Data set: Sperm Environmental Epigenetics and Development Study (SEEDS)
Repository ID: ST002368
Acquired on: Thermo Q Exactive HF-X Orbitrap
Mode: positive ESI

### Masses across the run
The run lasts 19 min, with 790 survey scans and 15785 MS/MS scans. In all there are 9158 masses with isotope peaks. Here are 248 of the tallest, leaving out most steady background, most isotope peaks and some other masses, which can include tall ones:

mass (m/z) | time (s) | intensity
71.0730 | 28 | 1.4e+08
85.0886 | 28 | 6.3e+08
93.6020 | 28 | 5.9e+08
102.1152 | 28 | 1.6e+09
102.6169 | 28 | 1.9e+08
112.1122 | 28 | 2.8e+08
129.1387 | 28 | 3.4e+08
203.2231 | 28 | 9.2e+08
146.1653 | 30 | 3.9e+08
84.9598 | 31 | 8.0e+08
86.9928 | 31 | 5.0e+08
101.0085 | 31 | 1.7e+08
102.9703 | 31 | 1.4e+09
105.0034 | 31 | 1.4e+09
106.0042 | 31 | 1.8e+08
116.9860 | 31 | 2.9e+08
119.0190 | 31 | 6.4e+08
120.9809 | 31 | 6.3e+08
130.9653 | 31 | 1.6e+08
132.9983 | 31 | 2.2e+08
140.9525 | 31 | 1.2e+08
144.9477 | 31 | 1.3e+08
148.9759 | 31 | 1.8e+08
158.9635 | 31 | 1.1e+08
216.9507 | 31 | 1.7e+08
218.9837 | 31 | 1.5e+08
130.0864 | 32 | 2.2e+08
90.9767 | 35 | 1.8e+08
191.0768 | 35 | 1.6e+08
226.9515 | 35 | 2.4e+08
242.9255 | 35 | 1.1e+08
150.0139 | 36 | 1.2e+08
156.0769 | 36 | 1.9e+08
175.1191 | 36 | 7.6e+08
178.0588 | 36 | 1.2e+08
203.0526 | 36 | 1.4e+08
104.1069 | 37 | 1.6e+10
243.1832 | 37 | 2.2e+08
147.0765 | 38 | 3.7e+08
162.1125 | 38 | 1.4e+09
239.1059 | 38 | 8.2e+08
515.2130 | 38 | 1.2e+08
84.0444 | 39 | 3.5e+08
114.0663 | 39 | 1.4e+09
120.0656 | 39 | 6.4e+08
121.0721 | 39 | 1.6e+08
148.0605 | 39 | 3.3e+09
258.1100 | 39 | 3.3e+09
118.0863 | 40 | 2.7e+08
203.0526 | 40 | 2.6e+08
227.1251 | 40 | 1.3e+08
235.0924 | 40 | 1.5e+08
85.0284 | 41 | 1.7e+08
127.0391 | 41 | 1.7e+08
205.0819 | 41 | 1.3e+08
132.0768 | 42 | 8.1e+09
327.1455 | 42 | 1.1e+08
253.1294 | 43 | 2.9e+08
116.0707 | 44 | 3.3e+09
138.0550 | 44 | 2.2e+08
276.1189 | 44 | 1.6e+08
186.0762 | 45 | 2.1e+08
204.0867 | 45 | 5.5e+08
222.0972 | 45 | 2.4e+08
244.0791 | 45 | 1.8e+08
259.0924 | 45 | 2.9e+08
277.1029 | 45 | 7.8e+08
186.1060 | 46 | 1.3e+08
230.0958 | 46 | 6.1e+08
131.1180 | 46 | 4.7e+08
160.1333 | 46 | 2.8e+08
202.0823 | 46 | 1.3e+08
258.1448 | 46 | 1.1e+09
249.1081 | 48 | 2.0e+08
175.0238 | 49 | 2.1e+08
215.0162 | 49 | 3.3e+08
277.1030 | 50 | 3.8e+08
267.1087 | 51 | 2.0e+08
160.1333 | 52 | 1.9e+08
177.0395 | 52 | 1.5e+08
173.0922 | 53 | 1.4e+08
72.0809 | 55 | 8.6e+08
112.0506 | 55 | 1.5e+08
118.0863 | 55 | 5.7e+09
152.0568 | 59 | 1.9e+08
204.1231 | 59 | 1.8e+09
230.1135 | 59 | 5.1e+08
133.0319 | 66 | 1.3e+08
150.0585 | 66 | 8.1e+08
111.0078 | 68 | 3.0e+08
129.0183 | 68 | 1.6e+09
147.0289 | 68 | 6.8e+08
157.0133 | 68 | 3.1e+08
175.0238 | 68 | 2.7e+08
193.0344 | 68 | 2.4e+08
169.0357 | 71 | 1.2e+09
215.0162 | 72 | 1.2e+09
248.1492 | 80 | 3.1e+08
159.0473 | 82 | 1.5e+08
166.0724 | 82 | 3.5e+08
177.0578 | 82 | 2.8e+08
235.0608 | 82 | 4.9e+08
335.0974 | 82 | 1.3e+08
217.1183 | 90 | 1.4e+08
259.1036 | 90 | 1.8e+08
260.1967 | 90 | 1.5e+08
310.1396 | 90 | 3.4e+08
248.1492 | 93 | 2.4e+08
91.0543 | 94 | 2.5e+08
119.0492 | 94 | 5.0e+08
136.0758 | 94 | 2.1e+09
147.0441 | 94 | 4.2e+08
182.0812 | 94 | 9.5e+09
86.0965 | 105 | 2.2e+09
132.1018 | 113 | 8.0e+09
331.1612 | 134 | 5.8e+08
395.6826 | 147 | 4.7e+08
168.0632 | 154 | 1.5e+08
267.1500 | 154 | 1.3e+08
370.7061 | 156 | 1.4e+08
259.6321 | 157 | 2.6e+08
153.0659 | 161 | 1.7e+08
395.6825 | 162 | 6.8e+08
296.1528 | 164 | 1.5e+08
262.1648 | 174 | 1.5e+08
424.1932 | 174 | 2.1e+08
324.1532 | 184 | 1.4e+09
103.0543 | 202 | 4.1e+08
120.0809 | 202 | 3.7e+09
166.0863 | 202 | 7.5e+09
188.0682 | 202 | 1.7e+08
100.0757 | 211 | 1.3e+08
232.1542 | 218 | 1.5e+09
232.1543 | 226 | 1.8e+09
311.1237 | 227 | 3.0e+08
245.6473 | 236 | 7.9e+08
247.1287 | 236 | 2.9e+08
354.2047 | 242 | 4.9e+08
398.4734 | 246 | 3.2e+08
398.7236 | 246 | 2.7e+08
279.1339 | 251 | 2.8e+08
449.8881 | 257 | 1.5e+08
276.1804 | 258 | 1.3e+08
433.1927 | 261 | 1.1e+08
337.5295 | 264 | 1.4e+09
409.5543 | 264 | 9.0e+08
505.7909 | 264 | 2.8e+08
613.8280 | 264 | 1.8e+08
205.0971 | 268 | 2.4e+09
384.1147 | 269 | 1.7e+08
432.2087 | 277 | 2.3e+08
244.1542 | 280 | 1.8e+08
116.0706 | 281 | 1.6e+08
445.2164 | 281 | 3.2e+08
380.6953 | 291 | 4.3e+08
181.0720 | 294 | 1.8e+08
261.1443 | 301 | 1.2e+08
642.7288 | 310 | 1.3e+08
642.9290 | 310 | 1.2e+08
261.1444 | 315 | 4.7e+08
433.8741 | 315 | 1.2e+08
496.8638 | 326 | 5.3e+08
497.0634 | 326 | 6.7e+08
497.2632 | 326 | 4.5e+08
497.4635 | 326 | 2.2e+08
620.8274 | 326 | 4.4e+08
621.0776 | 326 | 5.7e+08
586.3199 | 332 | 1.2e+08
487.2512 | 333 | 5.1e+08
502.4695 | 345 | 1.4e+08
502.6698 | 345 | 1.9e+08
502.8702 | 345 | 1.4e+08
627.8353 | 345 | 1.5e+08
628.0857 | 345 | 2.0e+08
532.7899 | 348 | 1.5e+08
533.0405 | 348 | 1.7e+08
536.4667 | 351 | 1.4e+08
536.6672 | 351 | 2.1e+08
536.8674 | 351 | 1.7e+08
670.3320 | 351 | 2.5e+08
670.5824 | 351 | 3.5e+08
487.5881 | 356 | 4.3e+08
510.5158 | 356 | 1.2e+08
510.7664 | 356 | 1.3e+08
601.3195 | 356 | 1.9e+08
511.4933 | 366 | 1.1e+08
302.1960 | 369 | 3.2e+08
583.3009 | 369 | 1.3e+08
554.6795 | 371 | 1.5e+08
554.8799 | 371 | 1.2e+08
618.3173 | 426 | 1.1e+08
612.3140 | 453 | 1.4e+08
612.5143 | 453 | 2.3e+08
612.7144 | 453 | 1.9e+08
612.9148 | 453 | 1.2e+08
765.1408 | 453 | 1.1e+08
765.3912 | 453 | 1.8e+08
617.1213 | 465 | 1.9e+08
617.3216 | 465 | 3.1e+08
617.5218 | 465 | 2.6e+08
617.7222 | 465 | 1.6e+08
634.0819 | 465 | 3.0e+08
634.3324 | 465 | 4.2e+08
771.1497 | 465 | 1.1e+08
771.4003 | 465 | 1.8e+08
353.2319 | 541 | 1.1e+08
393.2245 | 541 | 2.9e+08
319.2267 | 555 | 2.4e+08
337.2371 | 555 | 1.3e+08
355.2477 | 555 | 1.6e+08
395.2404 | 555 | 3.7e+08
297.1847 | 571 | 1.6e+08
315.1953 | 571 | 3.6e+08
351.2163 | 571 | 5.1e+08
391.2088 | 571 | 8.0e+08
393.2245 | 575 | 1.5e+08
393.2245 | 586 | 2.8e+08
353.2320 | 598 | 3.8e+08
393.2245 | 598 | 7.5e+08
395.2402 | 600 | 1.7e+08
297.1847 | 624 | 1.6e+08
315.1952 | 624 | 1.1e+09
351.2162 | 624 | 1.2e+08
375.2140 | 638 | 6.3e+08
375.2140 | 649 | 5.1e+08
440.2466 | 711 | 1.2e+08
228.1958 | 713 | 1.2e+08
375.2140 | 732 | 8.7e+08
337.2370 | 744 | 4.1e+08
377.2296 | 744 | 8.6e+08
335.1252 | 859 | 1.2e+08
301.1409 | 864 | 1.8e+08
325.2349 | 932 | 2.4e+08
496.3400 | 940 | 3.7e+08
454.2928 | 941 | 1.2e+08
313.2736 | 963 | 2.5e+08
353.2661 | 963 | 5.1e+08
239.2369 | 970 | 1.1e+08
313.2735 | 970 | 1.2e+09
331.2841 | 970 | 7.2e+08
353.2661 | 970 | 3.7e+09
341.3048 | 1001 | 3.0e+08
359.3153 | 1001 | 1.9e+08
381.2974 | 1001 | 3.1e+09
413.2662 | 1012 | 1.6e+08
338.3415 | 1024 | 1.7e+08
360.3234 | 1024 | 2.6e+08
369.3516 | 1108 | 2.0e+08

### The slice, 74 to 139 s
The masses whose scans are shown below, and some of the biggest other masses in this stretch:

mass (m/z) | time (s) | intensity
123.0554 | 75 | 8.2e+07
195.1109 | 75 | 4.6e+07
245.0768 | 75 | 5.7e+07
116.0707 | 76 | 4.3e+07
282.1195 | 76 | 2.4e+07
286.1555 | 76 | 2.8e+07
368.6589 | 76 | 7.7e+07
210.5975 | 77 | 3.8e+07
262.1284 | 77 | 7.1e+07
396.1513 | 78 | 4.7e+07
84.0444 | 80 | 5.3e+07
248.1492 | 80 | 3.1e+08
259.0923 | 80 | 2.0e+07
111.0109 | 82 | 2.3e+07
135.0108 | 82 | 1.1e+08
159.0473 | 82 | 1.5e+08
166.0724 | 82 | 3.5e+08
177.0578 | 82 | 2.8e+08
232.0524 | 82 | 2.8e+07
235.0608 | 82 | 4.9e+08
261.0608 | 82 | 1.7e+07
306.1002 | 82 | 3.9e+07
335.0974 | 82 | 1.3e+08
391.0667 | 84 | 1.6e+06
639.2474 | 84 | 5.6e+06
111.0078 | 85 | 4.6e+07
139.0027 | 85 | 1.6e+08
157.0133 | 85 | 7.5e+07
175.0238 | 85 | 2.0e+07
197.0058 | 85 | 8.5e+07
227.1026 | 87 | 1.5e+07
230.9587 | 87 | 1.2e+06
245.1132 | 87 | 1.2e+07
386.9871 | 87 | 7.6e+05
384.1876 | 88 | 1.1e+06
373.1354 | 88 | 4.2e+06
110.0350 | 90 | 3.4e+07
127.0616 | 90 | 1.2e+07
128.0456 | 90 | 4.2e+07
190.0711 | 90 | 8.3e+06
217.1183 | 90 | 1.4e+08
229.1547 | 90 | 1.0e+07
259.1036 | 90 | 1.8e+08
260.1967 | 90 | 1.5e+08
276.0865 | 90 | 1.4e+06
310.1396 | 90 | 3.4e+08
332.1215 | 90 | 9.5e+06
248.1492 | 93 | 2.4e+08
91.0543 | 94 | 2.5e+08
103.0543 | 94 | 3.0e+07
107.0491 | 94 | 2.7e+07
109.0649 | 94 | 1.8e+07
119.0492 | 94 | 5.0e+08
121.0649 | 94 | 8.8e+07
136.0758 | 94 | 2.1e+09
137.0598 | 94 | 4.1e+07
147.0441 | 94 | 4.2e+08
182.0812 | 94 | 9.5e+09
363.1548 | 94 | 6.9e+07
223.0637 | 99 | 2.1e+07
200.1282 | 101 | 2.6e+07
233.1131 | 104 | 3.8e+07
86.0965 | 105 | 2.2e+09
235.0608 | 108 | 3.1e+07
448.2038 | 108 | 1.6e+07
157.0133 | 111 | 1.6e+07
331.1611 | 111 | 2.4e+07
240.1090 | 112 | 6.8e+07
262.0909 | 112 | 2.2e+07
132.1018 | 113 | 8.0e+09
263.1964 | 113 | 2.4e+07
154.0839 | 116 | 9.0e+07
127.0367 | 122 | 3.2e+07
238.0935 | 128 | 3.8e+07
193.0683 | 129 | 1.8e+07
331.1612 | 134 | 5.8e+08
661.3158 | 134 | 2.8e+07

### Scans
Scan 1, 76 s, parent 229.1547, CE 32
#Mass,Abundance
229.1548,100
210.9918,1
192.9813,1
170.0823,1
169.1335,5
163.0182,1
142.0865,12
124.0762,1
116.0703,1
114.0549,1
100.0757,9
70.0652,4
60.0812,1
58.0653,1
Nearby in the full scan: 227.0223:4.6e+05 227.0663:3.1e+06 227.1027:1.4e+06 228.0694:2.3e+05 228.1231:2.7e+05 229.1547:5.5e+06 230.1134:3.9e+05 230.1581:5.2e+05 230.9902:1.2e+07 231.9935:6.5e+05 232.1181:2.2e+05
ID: The ion is C11H21N2O3+. (p = 0.90).
Candidates, with the chance of each: Tmap, CC(C(=O)N1CCCC1C(=O)[O-])[N+](C)(C)C as [M]+ 9%; C[N+](C)(C)CC(=O)N1CCCC1CC(=O)O as [M]+ (in silico) 6%; other 85%
Assigned peaks: 58.0653 C3H8N+; 60.0812 C3H10N+; 70.0652 C4H8N+; 100.0757 C5H10NO+; 114.0549 C5H8NO2+; 116.0703 C5H10NO2+; 124.0762 C7H10NO+; 142.0865 C7H12NO2+ (loss of C4H9NO); 169.1335 C9H17N2O+ (loss of C2H4O2); 170.0823 C8H12NO3+ (loss of C3H9N); 229.1548 C11H21N2O3+ (precursor)

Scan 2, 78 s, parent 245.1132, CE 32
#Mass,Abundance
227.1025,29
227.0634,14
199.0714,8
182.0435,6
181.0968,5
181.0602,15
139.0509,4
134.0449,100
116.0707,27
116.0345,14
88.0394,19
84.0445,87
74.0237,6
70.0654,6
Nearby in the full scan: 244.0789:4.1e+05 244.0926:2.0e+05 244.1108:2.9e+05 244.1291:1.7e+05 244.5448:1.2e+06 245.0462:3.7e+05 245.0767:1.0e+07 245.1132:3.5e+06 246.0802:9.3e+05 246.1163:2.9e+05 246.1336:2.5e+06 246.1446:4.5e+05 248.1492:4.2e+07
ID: Likely formula C10H16N2O5 ([M+H]+, ion C10H17N2O5+). (p = 0.97). Class: Carboxylic acids and derivatives.
Candidates for C10H16N2O5 [M+H]+, with the chance of each: Glu-Pro, NC(CCC(=O)O)C(=O)N1CCCC1C(=O)O 18%; other 82%
Assigned peaks: 70.0654 C4H8N+; 74.0237 C2H4NO2+; 84.0445 C4H6NO+; 88.0394 C3H6NO2+; 116.0345 C4H6NO3+; 116.0707 C5H10NO2+; 134.0449 C4H8NO4+; 139.0509 C6H7N2O2+; 181.0602 C8H9N2O3+; 181.0968 C9H13N2O2+ (loss of CH2O2 + H2O); 199.0714 C8H11N2O4+ (loss of C2H6O); 227.1025 C10H15N2O4+ (loss of H2O)

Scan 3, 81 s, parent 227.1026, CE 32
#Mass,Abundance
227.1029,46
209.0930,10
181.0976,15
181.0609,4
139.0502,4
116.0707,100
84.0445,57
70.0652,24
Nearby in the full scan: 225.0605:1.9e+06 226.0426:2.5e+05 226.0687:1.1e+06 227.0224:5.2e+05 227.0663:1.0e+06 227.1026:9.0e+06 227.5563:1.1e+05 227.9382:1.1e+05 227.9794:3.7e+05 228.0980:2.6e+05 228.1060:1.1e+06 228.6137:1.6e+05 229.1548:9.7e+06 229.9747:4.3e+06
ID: Appears at about the same time as scan 2, and together they fit one molecule, C10H16N2O5, as [M+H]+ there and [M+H-H2O]+ here. Without that clue: Level 2: PyroGlu-Pro | C10H14N2O4 | [M+H]+ | O=C1CCC(C(=O)N2CCCC2C(=O)O)N1. (Organic acids and derivatives > Carboxylic acids and derivatives).
Assigned peaks: 70.0652 C4H8N+ pyrrolinium (proline/pyrrolidine immonium); 84.0445 C4H6NO+; 116.0707 C5H10NO2+; 181.0976 C9H13N2O2+ (loss of CH2O2); 209.0930 C10H13N2O3+ (loss of H2O); 227.1029 C10H15N2O4+ (precursor)

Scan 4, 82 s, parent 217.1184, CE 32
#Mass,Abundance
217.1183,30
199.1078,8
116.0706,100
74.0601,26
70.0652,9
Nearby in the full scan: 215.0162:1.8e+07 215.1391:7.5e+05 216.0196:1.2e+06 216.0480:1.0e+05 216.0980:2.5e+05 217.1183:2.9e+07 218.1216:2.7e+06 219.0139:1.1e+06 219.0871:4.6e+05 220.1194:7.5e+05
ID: Neutral formula C9H16N2O4 ([M+H]+); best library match H-thr-pro-oh, SMILES CC(O)C(N)C(=O)N1CCCC1C(=O)O.
Assigned peaks: 70.0652 C4H8N+ pyrrolinium (proline/pyrrolidine immonium); 74.0601 C3H8NO+; 116.0706 C5H10NO2+; 199.1078 C9H15N2O3+ (loss of H2O); 217.1183 C9H17N2O4+ (precursor)

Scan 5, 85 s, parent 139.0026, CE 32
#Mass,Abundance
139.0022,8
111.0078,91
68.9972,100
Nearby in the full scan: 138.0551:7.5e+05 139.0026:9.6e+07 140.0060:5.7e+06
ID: The ion is C6H3O4+. (p = 1.00).
Candidates for C6H4O5 [M+H-H2O]+, with the chance of each: 2-hydroxy-6-oxopyran-4-carboxylic acid, O=C(O)c1cc(O)oc(=O)c1 5%; 4-hydroxy-6-oxopyran-3-carboxylic acid, O=C(O)c1coc(=O)cc1O 5%; 4-hydroxy-6-oxopyran-2-carboxylic acid, O=C(O)c1cc(O)cc(=O)o1 4%; other 86%
Assigned peaks: 68.9972 C3HO2+ (loss of C3H2O2); 111.0078 C5H3O3+ (loss of CO); 139.0022 C6H3O4+ (precursor)

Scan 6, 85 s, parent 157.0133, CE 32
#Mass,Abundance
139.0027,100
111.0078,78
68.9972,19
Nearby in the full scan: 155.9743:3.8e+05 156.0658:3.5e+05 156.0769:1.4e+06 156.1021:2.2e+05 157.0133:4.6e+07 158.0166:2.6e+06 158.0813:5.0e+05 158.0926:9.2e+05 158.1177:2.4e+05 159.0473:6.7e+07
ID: Likely formula C6H4O5 ([M+H]+, ion C6H5O5+). (p = 0.92).
Candidates, with the chance of each: 2-hydroxy-6-oxopyran-4-carboxylic acid, O=C(O)c1cc(O)oc(=O)c1 as [M+H]+ 10%; Citric acid, O=C(O)CC(O)(CC(=O)O)C(=O)O as [M+H-2H2O]+ 8%; 4-hydroxy-6-oxopyran-3-carboxylic acid, O=C(O)c1coc(=O)cc1O as [M+H]+ 7%; other 75%
Assigned peaks: 68.9972 C3HO2+ (loss of C3H4O3); 111.0078 C5H3O3+ (loss of CH2O2)

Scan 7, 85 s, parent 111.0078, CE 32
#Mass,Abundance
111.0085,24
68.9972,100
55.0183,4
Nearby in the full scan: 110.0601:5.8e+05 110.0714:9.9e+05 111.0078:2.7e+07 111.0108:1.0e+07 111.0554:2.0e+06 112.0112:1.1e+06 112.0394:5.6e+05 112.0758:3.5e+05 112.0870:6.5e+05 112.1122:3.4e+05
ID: Elutes with scan 6, whose fragments include this mass, so it may be a piece broken off in the ion source. Without that clue: The ion is C5H3O3+. (p = 0.96).
Assigned peaks: 55.0183 C3H3O+ (loss of C2O2); 68.9972 C3HO2+ (loss of C2H2O); 111.0085 C5H3O3+ (precursor)

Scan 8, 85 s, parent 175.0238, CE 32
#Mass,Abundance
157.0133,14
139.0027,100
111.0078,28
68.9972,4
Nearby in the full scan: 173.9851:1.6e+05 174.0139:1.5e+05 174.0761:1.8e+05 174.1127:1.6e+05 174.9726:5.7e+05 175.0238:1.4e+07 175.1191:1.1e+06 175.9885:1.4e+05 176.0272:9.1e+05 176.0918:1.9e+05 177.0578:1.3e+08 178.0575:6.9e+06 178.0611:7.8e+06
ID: Likely formula C6H6O6 ([M+H]+, ion C6H7O6+). (p = 0.99). Class: Carboxylic acids and derivatives.
Candidates, with the chance of each: Aconitic acid, O=C(O)C=C(CC(=O)O)C(=O)O as [M+H]+ 44%; 3,4-dihydroxyhexa-2,4-dienedioic acid, O=C(O)C=C(O)C(O)=CC(=O)O as [M+H]+ 18%; Citric acid, O=C(O)CC(O)(CC(=O)O)C(=O)O as [M+H-H2O]+ 15%; 4,5,6-trihydroxycyclohexane-1,2,3-trione, O=C1C(=O)C(O)C(O)C(O)C1=O as [M+H]+ 4%; other 19%
Assigned peaks: 68.9972 C3HO2+; 111.0078 C5H3O3+ (loss of CH2O2 + H2O); 157.0133 C6H5O5+ (loss of H2O)

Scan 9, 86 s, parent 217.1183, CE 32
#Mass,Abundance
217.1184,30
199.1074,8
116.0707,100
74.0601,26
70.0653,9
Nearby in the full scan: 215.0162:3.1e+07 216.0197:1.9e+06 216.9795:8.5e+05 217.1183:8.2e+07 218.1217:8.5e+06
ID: C9H16N2O4, seen as [M+H]+. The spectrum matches H-thr-pro-oh, CC(O)C(N)C(=O)N1CCCC1C(=O)O (MSI level 2).
Assigned peaks: 70.0653 C4H8N+ pyrrolinium (proline/pyrrolidine immonium); 74.0601 C3H8NO+; 116.0707 C5H10NO2+; 199.1074 C9H15N2O3+ (loss of H2O); 217.1184 C9H17N2O4+ (precursor)

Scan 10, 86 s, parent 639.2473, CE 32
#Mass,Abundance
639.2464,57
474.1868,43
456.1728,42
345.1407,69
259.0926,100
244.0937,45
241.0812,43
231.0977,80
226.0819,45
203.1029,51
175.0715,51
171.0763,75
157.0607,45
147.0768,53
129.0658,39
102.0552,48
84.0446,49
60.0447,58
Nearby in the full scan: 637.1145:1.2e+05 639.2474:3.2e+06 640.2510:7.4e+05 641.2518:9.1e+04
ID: Likely formula C23H38N6O15 ([M+H]+, ion C23H39N6O15+). (p = 0.93). Class: Polypeptides.
Candidates for C23H38N6O15 [M+H]+, with the chance of each: CC(O)C(NC(=O)C(CO)NC(=O)C(CO)NC(=O)C(N)CO)C(=O)NC(CCC(=O)O)C(=O)NC(CCC(=O)O)C(=O)O (in silico) 13%; other 87%
Assigned peaks: 60.0447 C2H6NO+; 84.0446 C4H6NO+; 102.0552 C4H8NO2+; 129.0658 C5H9N2O2+; 147.0768 C5H11N2O3+; 157.0607 C6H9N2O3+; 171.0763 C7H11N2O3+; 175.0715 C6H11N2O4+; 203.1029 C8H15N2O4+; 226.0819 C9H12N3O4+; 231.0977 C9H15N2O5+; 241.0812 C10H13N2O5+; 244.0937 C9H14N3O5+; 259.0926 C10H15N2O6+; 474.1868 C21H26N6O7+•; 639.2464 C23H39N6O15+ (precursor)

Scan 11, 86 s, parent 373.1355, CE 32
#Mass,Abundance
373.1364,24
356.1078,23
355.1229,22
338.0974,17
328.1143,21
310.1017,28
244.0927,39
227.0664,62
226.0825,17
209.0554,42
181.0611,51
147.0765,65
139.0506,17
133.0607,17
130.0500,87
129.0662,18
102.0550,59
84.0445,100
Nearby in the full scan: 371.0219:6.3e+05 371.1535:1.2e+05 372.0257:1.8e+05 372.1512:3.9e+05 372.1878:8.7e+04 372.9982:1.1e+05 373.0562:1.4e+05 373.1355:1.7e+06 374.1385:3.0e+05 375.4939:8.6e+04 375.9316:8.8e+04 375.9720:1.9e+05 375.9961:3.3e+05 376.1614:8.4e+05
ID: Likely formula C14H20N4O8 ([M+H]+, ion C14H21N4O8+). (p = 0.86).
Candidates, with the chance of each: NC(=O)CCC(NC(=O)C(CC(=O)O)NC(=O)C1CCC(=O)N1)C(=O)O as [M+H]+ (in silico) 8%; Glu-Asp-Gln, NC(=O)CCC(NC(=O)C(CC(=O)O)NC(=O)C(N)CCC(=O)O)C(=O)O as [M+H-H2O]+ 6%; other 86%
Assigned peaks: 84.0445 C4H6NO+; 102.0550 C4H8NO2+; 129.0662 C5H9N2O2+; 130.0500 C5H8NO3+; 133.0607 C4H9N2O3+; 139.0506 C6H7N2O2+; 147.0765 C5H11N2O3+; 181.0611 C8H9N2O3+; 209.0554 C9H9N2O4+; 226.0825 C9H12N3O4+; 227.0664 C9H11N2O5+; 244.0927 C9H14N3O5+; 328.1143 C13H18N3O7+ (loss of CH3NO); 338.0974 C14H16N3O7+ (loss of H2O + NH3); 356.1078 C14H18N3O8+ (loss of NH3); 373.1364 C14H21N4O8+ (precursor)

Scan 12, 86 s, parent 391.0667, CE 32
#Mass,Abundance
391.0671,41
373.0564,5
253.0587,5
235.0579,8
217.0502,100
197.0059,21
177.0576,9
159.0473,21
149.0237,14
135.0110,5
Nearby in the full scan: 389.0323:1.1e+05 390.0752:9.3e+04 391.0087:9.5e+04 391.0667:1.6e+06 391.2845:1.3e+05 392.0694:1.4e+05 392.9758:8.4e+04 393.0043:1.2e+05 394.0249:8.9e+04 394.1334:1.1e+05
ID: Not annotated.

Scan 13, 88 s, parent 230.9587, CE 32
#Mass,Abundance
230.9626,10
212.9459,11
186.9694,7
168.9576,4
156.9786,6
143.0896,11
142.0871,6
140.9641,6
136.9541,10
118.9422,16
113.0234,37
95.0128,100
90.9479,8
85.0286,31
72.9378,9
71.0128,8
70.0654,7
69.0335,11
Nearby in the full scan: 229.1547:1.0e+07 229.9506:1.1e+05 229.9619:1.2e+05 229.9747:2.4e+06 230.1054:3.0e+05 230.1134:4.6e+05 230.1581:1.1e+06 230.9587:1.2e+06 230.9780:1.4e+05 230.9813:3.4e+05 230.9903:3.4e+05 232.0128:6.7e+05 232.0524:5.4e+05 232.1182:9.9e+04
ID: By mass alone: 95.0128 C5H3O2+.

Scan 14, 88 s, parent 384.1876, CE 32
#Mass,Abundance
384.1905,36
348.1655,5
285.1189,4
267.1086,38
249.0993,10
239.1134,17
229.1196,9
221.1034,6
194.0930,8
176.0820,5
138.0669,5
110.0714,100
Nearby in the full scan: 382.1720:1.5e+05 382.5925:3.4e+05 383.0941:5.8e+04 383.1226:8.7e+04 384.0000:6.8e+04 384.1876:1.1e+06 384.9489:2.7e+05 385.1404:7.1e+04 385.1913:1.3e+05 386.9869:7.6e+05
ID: Tentatively CC(C)C(NC(=O)C(CCC(=O)O)NC(=O)C(N)Cc1cnc[nH]1)C(=O)O or a related isomer (C16H25N5O6, [M+H]+). (p = 0.52).
Candidates for C16H25N5O6 [M+H]+, with the chance of each: CC(C)C(NC(=O)C(CCC(=O)O)NC(=O)C(N)Cc1cnc[nH]1)C(=O)O 40%; other 60%
Assigned peaks: 110.0714 C5H8N3+; 138.0669 C6H8N3O+; 176.0820 C9H10N3O+; 194.0930 C9H12N3O2+; 221.1034 C10H13N4O2+; 239.1134 C10H15N4O3+; 249.0993 C11H13N4O3+; 267.1086 C11H15N4O4+; 285.1189 C11H17N4O5+ (loss of C5H9NO); 384.1905 C16H26N5O6+ (precursor)

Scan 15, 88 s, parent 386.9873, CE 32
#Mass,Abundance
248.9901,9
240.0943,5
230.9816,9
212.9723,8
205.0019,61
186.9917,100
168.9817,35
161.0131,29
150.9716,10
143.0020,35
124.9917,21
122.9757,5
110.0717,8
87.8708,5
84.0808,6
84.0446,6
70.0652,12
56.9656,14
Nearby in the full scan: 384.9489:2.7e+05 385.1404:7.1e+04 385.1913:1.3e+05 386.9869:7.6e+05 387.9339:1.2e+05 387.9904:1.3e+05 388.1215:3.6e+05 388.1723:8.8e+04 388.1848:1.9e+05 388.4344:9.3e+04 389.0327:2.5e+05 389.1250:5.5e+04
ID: Reads as metal adduct ion. (p = 0.82)

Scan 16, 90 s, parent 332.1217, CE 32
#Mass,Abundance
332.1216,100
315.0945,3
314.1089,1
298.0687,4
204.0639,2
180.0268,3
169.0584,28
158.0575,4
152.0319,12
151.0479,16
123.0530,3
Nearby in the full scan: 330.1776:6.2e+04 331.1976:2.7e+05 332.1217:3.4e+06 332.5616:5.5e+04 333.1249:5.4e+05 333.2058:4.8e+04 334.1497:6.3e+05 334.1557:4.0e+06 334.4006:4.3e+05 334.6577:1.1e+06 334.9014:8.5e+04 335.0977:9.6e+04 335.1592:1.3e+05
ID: Likely tyrosylglutamine, NC(=O)CCC(NC(=O)C(N)Cc1ccc(O)cc1)C(=O)O or a close isomer (C14H19N3O5, [M+Na]+). (p = 0.74). Class: Carboxylic acids and derivatives.
Assigned peaks: 123.0530 C4H8N2NaO+; 151.0479 C5H8N2NaO2+; 152.0319 C5H7NNaO3+; 158.0575 C8H9NNaO+; 169.0584 C5H10N2NaO3+; 180.0268 C6H7NNaO4+; 204.0639 C9H11NNaO3+; 315.0945 C14H16N2NaO5+ (loss of NH3); 332.1216 C14H19N3NaO5+ (precursor)

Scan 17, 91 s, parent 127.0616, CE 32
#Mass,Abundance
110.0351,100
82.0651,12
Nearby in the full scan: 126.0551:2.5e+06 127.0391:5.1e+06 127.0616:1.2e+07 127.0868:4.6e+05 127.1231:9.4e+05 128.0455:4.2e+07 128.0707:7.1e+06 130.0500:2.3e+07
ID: Likely formula C4H6N4O ([M+H]+, ion C4H7N4O+). (p = 0.87).
Candidates for C4H6N4O [M+H]+, with the chance of each: 5-Aminoimidazole-4-carboxamide, NC(=O)c1nc[nH]c1N 34%; other 66%
Assigned peaks: 110.0351 C4H4N3O+ (loss of NH3)

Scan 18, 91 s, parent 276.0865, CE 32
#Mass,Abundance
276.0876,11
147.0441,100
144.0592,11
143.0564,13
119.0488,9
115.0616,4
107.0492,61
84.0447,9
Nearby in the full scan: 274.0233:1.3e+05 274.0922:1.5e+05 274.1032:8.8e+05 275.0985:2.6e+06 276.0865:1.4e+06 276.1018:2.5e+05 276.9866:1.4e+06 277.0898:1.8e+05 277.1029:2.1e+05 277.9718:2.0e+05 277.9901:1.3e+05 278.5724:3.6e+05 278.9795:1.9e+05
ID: The ion is C14H14NO5+. (p = 0.98).
Candidates for C14H15NO6 [M+H-H2O]+, with the chance of each: O=C(O)CCC(NC(=O)C=Cc1ccc(O)cc1)C(=O)O 11%; O=C(O)C1CCC(=O)N1C(Cc1ccc(O)cc1)C(=O)O (in silico) 3%; other 86%
Assigned peaks: 84.0447 C4H6NO+; 107.0492 C7H7O+; 119.0488 C8H7O+; 147.0441 C9H7O2+; 276.0876 C14H14NO5+ (precursor)

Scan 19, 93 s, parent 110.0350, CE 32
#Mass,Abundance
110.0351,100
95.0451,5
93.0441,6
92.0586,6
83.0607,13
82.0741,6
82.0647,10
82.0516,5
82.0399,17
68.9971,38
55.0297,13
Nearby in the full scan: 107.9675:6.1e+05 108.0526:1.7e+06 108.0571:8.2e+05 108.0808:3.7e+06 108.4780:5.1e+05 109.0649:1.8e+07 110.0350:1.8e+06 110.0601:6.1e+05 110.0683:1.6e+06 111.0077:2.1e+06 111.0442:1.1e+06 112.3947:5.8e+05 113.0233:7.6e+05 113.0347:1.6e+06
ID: Elutes with scan 17, and the two masses fit one molecule, C4H6N4O, as [M+H]+ there and [M+H-NH3]+ here. The ion is then C4H4N3O+.

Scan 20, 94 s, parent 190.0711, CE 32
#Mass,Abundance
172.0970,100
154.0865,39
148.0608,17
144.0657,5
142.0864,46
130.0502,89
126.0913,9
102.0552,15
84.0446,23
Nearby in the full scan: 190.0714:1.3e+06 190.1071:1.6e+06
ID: The ion is C7H12NO5+. A better scan would help confirm this. The spectrum may be mixed.

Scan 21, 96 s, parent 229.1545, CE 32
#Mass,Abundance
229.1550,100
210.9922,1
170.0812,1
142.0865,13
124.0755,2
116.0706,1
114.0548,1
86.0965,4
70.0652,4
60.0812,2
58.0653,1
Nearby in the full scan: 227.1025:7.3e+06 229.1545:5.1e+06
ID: [M]+ of C11H21N2O3; best candidate, uncertain: Tmap, CC(C(=O)N1CCCC1C(=O)[O-])[N+](C)(C)C. (p = 0.69). Class: Carboxylic acids and derivatives.
Candidates for C11H20N2O3 [M]+, with the chance of each: Tmap, CC(C(=O)N1CCCC1C(=O)[O-])[N+](C)(C)C 69%; other 31%
Assigned peaks: 58.0653 C3H8N+; 60.0812 C3H10N+; 70.0652 C4H8N+; 86.0965 C5H12N+; 114.0548 C5H8NO2+; 116.0706 C5H10NO2+; 124.0755 C7H10NO+; 142.0865 C7H12NO2+ (loss of C4H9NO); 170.0812 C8H12NO3+ (loss of C3H9N); 229.1550 C11H21N2O3+ (precursor)

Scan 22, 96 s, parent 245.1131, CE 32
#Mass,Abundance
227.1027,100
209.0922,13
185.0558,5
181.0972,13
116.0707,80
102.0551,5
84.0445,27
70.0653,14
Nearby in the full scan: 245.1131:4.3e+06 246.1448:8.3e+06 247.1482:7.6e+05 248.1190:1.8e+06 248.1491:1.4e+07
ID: Tentatively Glu-Pro, NC(CCC(=O)O)C(=O)N1CCCC1C(=O)O or a related isomer (C10H16N2O5, [M+H]+). (p = 0.69). Class: Carboxylic acids and derivatives.
Assigned peaks: 70.0653 C4H8N+; 84.0445 C4H6NO+; 102.0551 C4H8NO2+; 116.0707 C5H10NO2+; 181.0972 C9H13N2O2+ (loss of CH2O2 + H2O); 185.0558 C7H9N2O4+ (loss of C3H8O); 209.0922 C10H13N2O3+ (loss of 2 H2O); 227.1027 C10H15N2O4+ (loss of H2O)

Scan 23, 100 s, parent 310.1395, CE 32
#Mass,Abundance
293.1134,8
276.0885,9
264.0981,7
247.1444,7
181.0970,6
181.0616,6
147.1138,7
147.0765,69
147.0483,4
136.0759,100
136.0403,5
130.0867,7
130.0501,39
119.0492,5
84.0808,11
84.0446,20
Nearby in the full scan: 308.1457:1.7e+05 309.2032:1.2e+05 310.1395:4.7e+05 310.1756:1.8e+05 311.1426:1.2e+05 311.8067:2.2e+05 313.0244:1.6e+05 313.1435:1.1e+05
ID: Elutes with scan 16, and together they fit one molecule, C14H19N3O5, as [M+Na]+ there and [M+H]+ here. Likely tyrosylglutamine, NC(=O)CCC(NC(=O)C(N)Cc1ccc(O)cc1)C(=O)O or a close isomer (C14H19N3O5, [M+H]+). (p = 0.76). Class: Carboxylic acids and derivatives.
Assigned peaks: 84.0446 C4H6NO+; 84.0808 C5H10N+; 119.0492 C8H7O+; 130.0501 C5H8NO3+; 130.0867 C6H12NO2+; 136.0403 C7H6NO2+; 136.0759 C8H10NO+; 147.0765 C5H11N2O3+; 147.1138 C6H15N2O2+; 181.0616 C8H9N2O3+; 181.0970 C9H13N2O2+; 264.0981 C12H14N3O4+ (loss of C2H6O); 293.1134 C14H17N2O5+ (loss of NH3)

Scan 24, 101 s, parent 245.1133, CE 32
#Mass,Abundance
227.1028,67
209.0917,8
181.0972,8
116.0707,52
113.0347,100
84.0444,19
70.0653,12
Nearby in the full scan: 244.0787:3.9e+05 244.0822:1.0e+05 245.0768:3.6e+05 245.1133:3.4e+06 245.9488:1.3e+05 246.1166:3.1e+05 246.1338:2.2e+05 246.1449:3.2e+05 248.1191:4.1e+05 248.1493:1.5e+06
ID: Tentatively Glu-Pro, NC(CCC(=O)O)C(=O)N1CCCC1C(=O)O or a related isomer (C10H16N2O5, [M+H]+). (p = 0.64).
Assigned peaks: 70.0653 C4H8N+; 84.0444 C4H6NO+; 113.0347 C4H5N2O2+; 116.0707 C5H10NO2+; 181.0972 C9H13N2O2+ (loss of CH2O2 + H2O); 209.0917 C10H13N2O3+ (loss of 2 H2O); 227.1028 C10H15N2O4+ (loss of H2O)

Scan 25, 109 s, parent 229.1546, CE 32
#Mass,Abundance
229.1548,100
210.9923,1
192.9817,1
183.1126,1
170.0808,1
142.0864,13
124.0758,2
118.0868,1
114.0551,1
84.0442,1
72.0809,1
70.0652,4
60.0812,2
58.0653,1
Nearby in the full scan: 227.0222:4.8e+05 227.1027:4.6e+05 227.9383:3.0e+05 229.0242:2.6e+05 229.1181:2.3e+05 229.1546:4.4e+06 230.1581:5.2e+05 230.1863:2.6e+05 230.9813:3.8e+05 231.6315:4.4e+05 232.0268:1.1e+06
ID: [M]+ of C11H21N2O3; best candidate, uncertain: Tmap, CC(C(=O)N1CCCC1C(=O)[O-])[N+](C)(C)C. (p = 0.69). Class: Carboxylic acids and derivatives.
Candidates for C11H20N2O3 [M]+, with the chance of each: Tmap, CC(C(=O)N1CCCC1C(=O)[O-])[N+](C)(C)C 69%; other 31%
Assigned peaks: 58.0653 C3H8N+; 60.0812 C3H10N+; 70.0652 C4H8N+; 72.0809 C4H10N+; 84.0442 C4H6NO+; 114.0551 C5H8NO2+; 118.0868 C5H12NO2+; 124.0758 C7H10NO+; 142.0864 C7H12NO2+ (loss of C4H9NO); 170.0808 C8H12NO3+ (loss of C3H9N); 183.1126 C9H15N2O2+ (loss of C2H6O); 229.1548 C11H21N2O3+ (precursor)

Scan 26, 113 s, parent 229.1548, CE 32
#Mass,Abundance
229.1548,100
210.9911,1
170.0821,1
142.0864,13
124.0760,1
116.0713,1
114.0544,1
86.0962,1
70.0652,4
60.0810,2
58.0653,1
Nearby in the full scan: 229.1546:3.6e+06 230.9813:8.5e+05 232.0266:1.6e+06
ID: [M]+ of C11H21N2O3, probably Tmap, CC(C(=O)N1CCCC1C(=O)[O-])[N+](C)(C)C. (p = 0.70).
Candidates for C11H20N2O3 [M]+, with the chance of each: Tmap, CC(C(=O)N1CCCC1C(=O)[O-])[N+](C)(C)C 70%; other 30%
Assigned peaks: 58.0653 C3H8N+; 60.0810 C3H10N+ protonated trimethylamine; 70.0652 C4H8N+ pyrrolinium (proline/pyrrolidine immonium); 86.0962 C5H12N+; 114.0544 C5H8NO2+; 116.0713 C5H10NO2+; 124.0760 C7H10NO+; 142.0864 C7H12NO2+ (loss of C4H9NO); 170.0821 C8H12NO3+ (loss of C3H9N); 229.1548 C11H21N2O3+ (precursor)

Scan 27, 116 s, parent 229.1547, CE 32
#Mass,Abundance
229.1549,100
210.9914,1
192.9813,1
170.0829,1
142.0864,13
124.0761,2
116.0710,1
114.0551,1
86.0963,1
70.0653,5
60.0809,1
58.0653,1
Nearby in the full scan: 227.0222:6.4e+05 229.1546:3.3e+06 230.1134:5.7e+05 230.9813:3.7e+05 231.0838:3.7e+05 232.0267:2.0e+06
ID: [M]+ of C11H21N2O3, probably Tmap, CC(C(=O)N1CCCC1C(=O)[O-])[N+](C)(C)C. (p = 0.70). Class: Carboxylic acids and derivatives.
Candidates for C11H20N2O3 [M]+, with the chance of each: Tmap, CC(C(=O)N1CCCC1C(=O)[O-])[N+](C)(C)C 70%; other 30%
Assigned peaks: 58.0653 C3H8N+; 60.0809 C3H10N+ protonated trimethylamine; 70.0653 C4H8N+ pyrrolinium (proline/pyrrolidine immonium); 86.0963 C5H12N+; 114.0551 C5H8NO2+; 116.0710 C5H10NO2+; 124.0761 C7H10NO+; 142.0864 C7H12NO2+ (loss of C4H9NO); 229.1549 C11H21N2O3+ (precursor)

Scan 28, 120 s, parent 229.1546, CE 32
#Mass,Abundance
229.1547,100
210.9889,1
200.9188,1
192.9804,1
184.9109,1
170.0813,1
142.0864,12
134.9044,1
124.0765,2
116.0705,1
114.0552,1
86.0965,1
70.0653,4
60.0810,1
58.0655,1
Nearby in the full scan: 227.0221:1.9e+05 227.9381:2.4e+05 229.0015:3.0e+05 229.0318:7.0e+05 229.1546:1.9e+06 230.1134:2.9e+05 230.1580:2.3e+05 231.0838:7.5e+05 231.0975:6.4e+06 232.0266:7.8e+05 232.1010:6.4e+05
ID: [M]+ of C11H21N2O3; best candidate, uncertain: Tmap, CC(C(=O)N1CCCC1C(=O)[O-])[N+](C)(C)C. (p = 0.69). Class: Carboxylic acids and derivatives.
Candidates for C11H20N2O3 [M]+, with the chance of each: Tmap, CC(C(=O)N1CCCC1C(=O)[O-])[N+](C)(C)C 69%; other 31%
Assigned peaks: 58.0655 C3H8N+; 60.0810 C3H10N+; 70.0653 C4H8N+; 86.0965 C5H12N+; 114.0552 C5H8NO2+; 116.0705 C5H10NO2+; 124.0765 C7H10NO+; 142.0864 C7H12NO2+ (loss of C4H9NO); 170.0813 C8H12NO3+ (loss of C3H9N); 229.1547 C11H21N2O3+ (precursor)

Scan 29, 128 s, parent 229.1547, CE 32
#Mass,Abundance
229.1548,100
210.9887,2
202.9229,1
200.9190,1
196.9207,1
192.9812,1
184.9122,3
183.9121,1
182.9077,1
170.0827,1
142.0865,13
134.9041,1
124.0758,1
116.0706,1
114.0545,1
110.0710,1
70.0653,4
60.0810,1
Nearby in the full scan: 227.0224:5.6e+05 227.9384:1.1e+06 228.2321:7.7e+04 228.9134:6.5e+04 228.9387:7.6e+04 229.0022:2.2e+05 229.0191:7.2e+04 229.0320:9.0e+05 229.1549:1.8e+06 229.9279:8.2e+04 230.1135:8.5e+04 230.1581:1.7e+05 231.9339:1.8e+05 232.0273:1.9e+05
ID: [M]+ of C11H21N2O3, probably Tmap, CC(C(=O)N1CCCC1C(=O)[O-])[N+](C)(C)C. (p = 0.70).
Candidates for C11H20N2O3 [M]+, with the chance of each: Tmap, CC(C(=O)N1CCCC1C(=O)[O-])[N+](C)(C)C 70%; other 30%
Assigned peaks: 60.0810 C3H10N+ protonated trimethylamine; 70.0653 C4H8N+ pyrrolinium (proline/pyrrolidine immonium); 114.0545 C5H8NO2+; 116.0706 C5H10NO2+; 124.0758 C7H10NO+; 142.0865 C7H12NO2+ (loss of C4H9NO); 229.1548 C11H21N2O3+ (precursor)

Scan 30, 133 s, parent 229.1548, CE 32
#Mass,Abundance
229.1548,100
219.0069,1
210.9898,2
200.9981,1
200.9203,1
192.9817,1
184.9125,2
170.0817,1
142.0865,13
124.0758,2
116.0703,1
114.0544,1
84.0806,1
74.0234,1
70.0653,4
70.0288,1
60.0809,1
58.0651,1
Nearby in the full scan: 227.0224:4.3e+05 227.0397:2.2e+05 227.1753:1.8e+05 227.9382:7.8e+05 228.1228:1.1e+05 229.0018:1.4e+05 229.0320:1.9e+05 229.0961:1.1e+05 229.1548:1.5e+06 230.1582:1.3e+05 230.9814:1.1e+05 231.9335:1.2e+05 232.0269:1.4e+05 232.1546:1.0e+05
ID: [M]+ of C11H21N2O3; best candidate, uncertain: Tmap, CC(C(=O)N1CCCC1C(=O)[O-])[N+](C)(C)C. (p = 0.68).
Candidates for C11H20N2O3 [M]+, with the chance of each: Tmap, CC(C(=O)N1CCCC1C(=O)[O-])[N+](C)(C)C 68%; other 32%
Assigned peaks: 58.0651 C3H8N+; 60.0809 C3H10N+; 70.0288 C3H4NO+; 70.0653 C4H8N+; 74.0234 C2H4NO2+; 84.0806 C5H10N+; 114.0544 C5H8NO2+; 116.0703 C5H10NO2+; 124.0758 C7H10NO+; 142.0865 C7H12NO2+ (loss of C4H9NO); 170.0817 C8H12NO3+ (loss of C3H9N); 229.1548 C11H21N2O3+ (precursor)

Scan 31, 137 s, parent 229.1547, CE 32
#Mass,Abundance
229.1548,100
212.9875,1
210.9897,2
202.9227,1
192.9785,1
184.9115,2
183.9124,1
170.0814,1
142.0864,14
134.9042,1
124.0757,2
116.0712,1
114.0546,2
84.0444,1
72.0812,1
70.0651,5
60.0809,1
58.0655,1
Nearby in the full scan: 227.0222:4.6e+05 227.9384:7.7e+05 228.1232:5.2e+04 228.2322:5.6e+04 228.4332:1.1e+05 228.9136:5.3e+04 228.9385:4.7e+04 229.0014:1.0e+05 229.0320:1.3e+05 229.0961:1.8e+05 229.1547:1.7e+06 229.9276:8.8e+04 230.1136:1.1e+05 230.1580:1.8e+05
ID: [M]+ of C11H21N2O3; best candidate, uncertain: Tmap, CC(C(=O)N1CCCC1C(=O)[O-])[N+](C)(C)C. (p = 0.70).
Candidates for C11H20N2O3 [M]+, with the chance of each: Tmap, CC(C(=O)N1CCCC1C(=O)[O-])[N+](C)(C)C 70%; other 30%
Assigned peaks: 58.0655 C3H8N+; 60.0809 C3H10N+; 70.0651 C4H8N+; 72.0812 C4H10N+; 84.0444 C4H6NO+; 114.0546 C5H8NO2+; 116.0712 C5H10NO2+; 124.0757 C7H10NO+; 142.0864 C7H12NO2+ (loss of C4H9NO); 170.0814 C8H12NO3+ (loss of C3H9N); 229.1548 C11H21N2O3+ (precursor)

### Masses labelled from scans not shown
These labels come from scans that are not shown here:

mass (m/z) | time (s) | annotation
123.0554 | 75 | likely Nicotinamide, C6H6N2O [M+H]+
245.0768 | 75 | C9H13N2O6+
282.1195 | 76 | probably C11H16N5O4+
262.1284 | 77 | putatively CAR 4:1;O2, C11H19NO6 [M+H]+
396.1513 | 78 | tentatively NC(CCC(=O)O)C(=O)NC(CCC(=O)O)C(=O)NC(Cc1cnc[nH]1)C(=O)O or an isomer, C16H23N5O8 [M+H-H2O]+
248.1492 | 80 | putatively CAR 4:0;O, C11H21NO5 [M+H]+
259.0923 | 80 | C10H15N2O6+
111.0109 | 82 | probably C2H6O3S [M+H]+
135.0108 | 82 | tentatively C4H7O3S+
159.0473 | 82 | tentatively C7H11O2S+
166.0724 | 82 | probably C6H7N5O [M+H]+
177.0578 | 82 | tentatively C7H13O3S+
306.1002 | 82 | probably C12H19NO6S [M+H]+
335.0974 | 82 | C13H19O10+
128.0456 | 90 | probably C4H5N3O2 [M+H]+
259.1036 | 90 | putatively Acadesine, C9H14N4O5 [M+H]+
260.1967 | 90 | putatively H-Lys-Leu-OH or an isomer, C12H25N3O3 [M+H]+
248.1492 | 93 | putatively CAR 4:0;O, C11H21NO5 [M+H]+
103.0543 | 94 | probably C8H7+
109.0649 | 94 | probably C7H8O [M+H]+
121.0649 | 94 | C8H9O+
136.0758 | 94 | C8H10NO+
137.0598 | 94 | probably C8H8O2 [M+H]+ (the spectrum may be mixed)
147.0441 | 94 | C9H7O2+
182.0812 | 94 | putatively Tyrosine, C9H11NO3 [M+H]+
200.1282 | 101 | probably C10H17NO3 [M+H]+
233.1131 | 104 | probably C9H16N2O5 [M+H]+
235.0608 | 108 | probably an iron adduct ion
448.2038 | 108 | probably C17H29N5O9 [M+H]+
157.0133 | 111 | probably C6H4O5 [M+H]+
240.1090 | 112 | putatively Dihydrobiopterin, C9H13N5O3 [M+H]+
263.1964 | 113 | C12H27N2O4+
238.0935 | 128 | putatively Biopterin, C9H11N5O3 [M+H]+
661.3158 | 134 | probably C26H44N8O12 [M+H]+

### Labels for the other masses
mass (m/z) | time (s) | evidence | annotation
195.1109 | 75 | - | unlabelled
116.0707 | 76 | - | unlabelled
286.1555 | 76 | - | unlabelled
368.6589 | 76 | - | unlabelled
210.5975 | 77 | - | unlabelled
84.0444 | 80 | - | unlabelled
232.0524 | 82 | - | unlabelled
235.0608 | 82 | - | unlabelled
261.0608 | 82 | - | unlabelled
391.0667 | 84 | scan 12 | unlabelled
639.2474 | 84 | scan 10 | probably C23H38N6O15 [M+H]+
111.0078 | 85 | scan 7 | C5H3O3+
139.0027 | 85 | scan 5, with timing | probably [M+H-2H2O]+ of the molecule that gives 175.0238 (C6H6O6)
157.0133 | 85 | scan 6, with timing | probably [M+H-H2O]+ of the molecule that gives 175.0238 (C6H6O6)
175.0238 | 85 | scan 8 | probably C6H6O6 [M+H]+
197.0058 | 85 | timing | probably [M+Na]+ of the molecule that gives 175.0238 (C6H6O6)
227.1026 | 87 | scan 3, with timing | putatively PyroGlu-Pro, C10H14N2O4 [M+H]+, though it may just be [M+H-H2O]+ of the molecule that gives 245.1132 (tentatively Glu-Pro or an isomer)
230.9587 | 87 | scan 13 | unlabelled
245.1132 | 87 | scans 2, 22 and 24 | tentatively Glu-Pro or an isomer, C10H16N2O5 [M+H]+
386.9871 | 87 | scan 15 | probably a metal adduct ion
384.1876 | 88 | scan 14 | tentatively CC(C)C(NC(=O)C(CCC(=O)O)NC(=O)C(N)Cc1cnc[nH]1)C(=O)O or an isomer, C16H25N5O6 [M+H]+
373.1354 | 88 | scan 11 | probably C14H20N4O8 [M+H]+
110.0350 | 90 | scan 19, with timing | probably [M+H-NH3]+ of the molecule that gives 127.0616 (C4H6N4O)
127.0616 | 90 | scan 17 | probably C4H6N4O [M+H]+
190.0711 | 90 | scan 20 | probably C7H12NO5+ (the spectrum may be mixed)
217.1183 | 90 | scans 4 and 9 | putatively H-thr-pro-oh, C9H16N2O4 [M+H]+
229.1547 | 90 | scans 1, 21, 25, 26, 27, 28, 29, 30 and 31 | likely Tmap, C11H21N2O3 [M]+
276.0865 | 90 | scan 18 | C14H14NO5+
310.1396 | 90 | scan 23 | likely tyrosylglutamine or an isomer, C14H19N3O5 [M+H]+
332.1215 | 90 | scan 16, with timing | probably [M+Na]+ of the molecule that gives 310.1396 (likely tyrosylglutamine or an isomer)
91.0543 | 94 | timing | probably [M+H-H2O]+ of the molecule that gives 109.0649 (C7H8O)
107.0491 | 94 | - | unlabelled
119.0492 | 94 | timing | probably [M+H-H2O]+ of the molecule that gives 137.0598 (C8H8O2)
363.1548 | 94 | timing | probably [2M+H]+ of the molecule that gives 182.0812 (putatively Tyrosine)
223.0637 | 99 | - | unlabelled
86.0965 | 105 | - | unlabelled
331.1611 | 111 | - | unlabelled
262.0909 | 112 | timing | probably [M+Na]+ of the molecule that gives 240.1090 (putatively Dihydrobiopterin)
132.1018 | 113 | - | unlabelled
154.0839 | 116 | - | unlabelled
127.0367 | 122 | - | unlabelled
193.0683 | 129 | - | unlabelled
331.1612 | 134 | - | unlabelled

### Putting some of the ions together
- At 85 s, 4 masses probably come from one molecule, C6H6O6: 175.0238 [M+H]+, 197.0058 [M+Na]+, 157.0133 [M+H-H2O]+ and 139.0027 [M+H-2H2O]+.
- At 90 s, 2 masses probably come from one molecule, likely tyrosylglutamine or an isomer (C14H19N3O5): 310.1396 [M+H]+ and 332.1215 [M+Na]+.
- At 90 s, 2 masses probably come from one molecule, C4H6N4O: 127.0616 [M+H]+ and 110.0350 [M+H-NH3]+.
- At 94 s, 2 masses probably come from one molecule, putatively Tyrosine (C9H11NO3): 182.0812 [M+H]+ and 363.1548 [2M+H]+.
- At 94 s, 2 masses probably come from one molecule, C8H8O2: 137.0598 [M+H]+ and 119.0492 [M+H-H2O]+.
- At 94 s, 2 masses probably come from one molecule, C7H8O: 109.0649 [M+H]+ and 91.0543 [M+H-H2O]+.
- At 112 s, 2 masses probably come from one molecule, putatively Dihydrobiopterin (C9H13N5O3): 240.1090 [M+H]+ and 262.0909 [M+Na]+.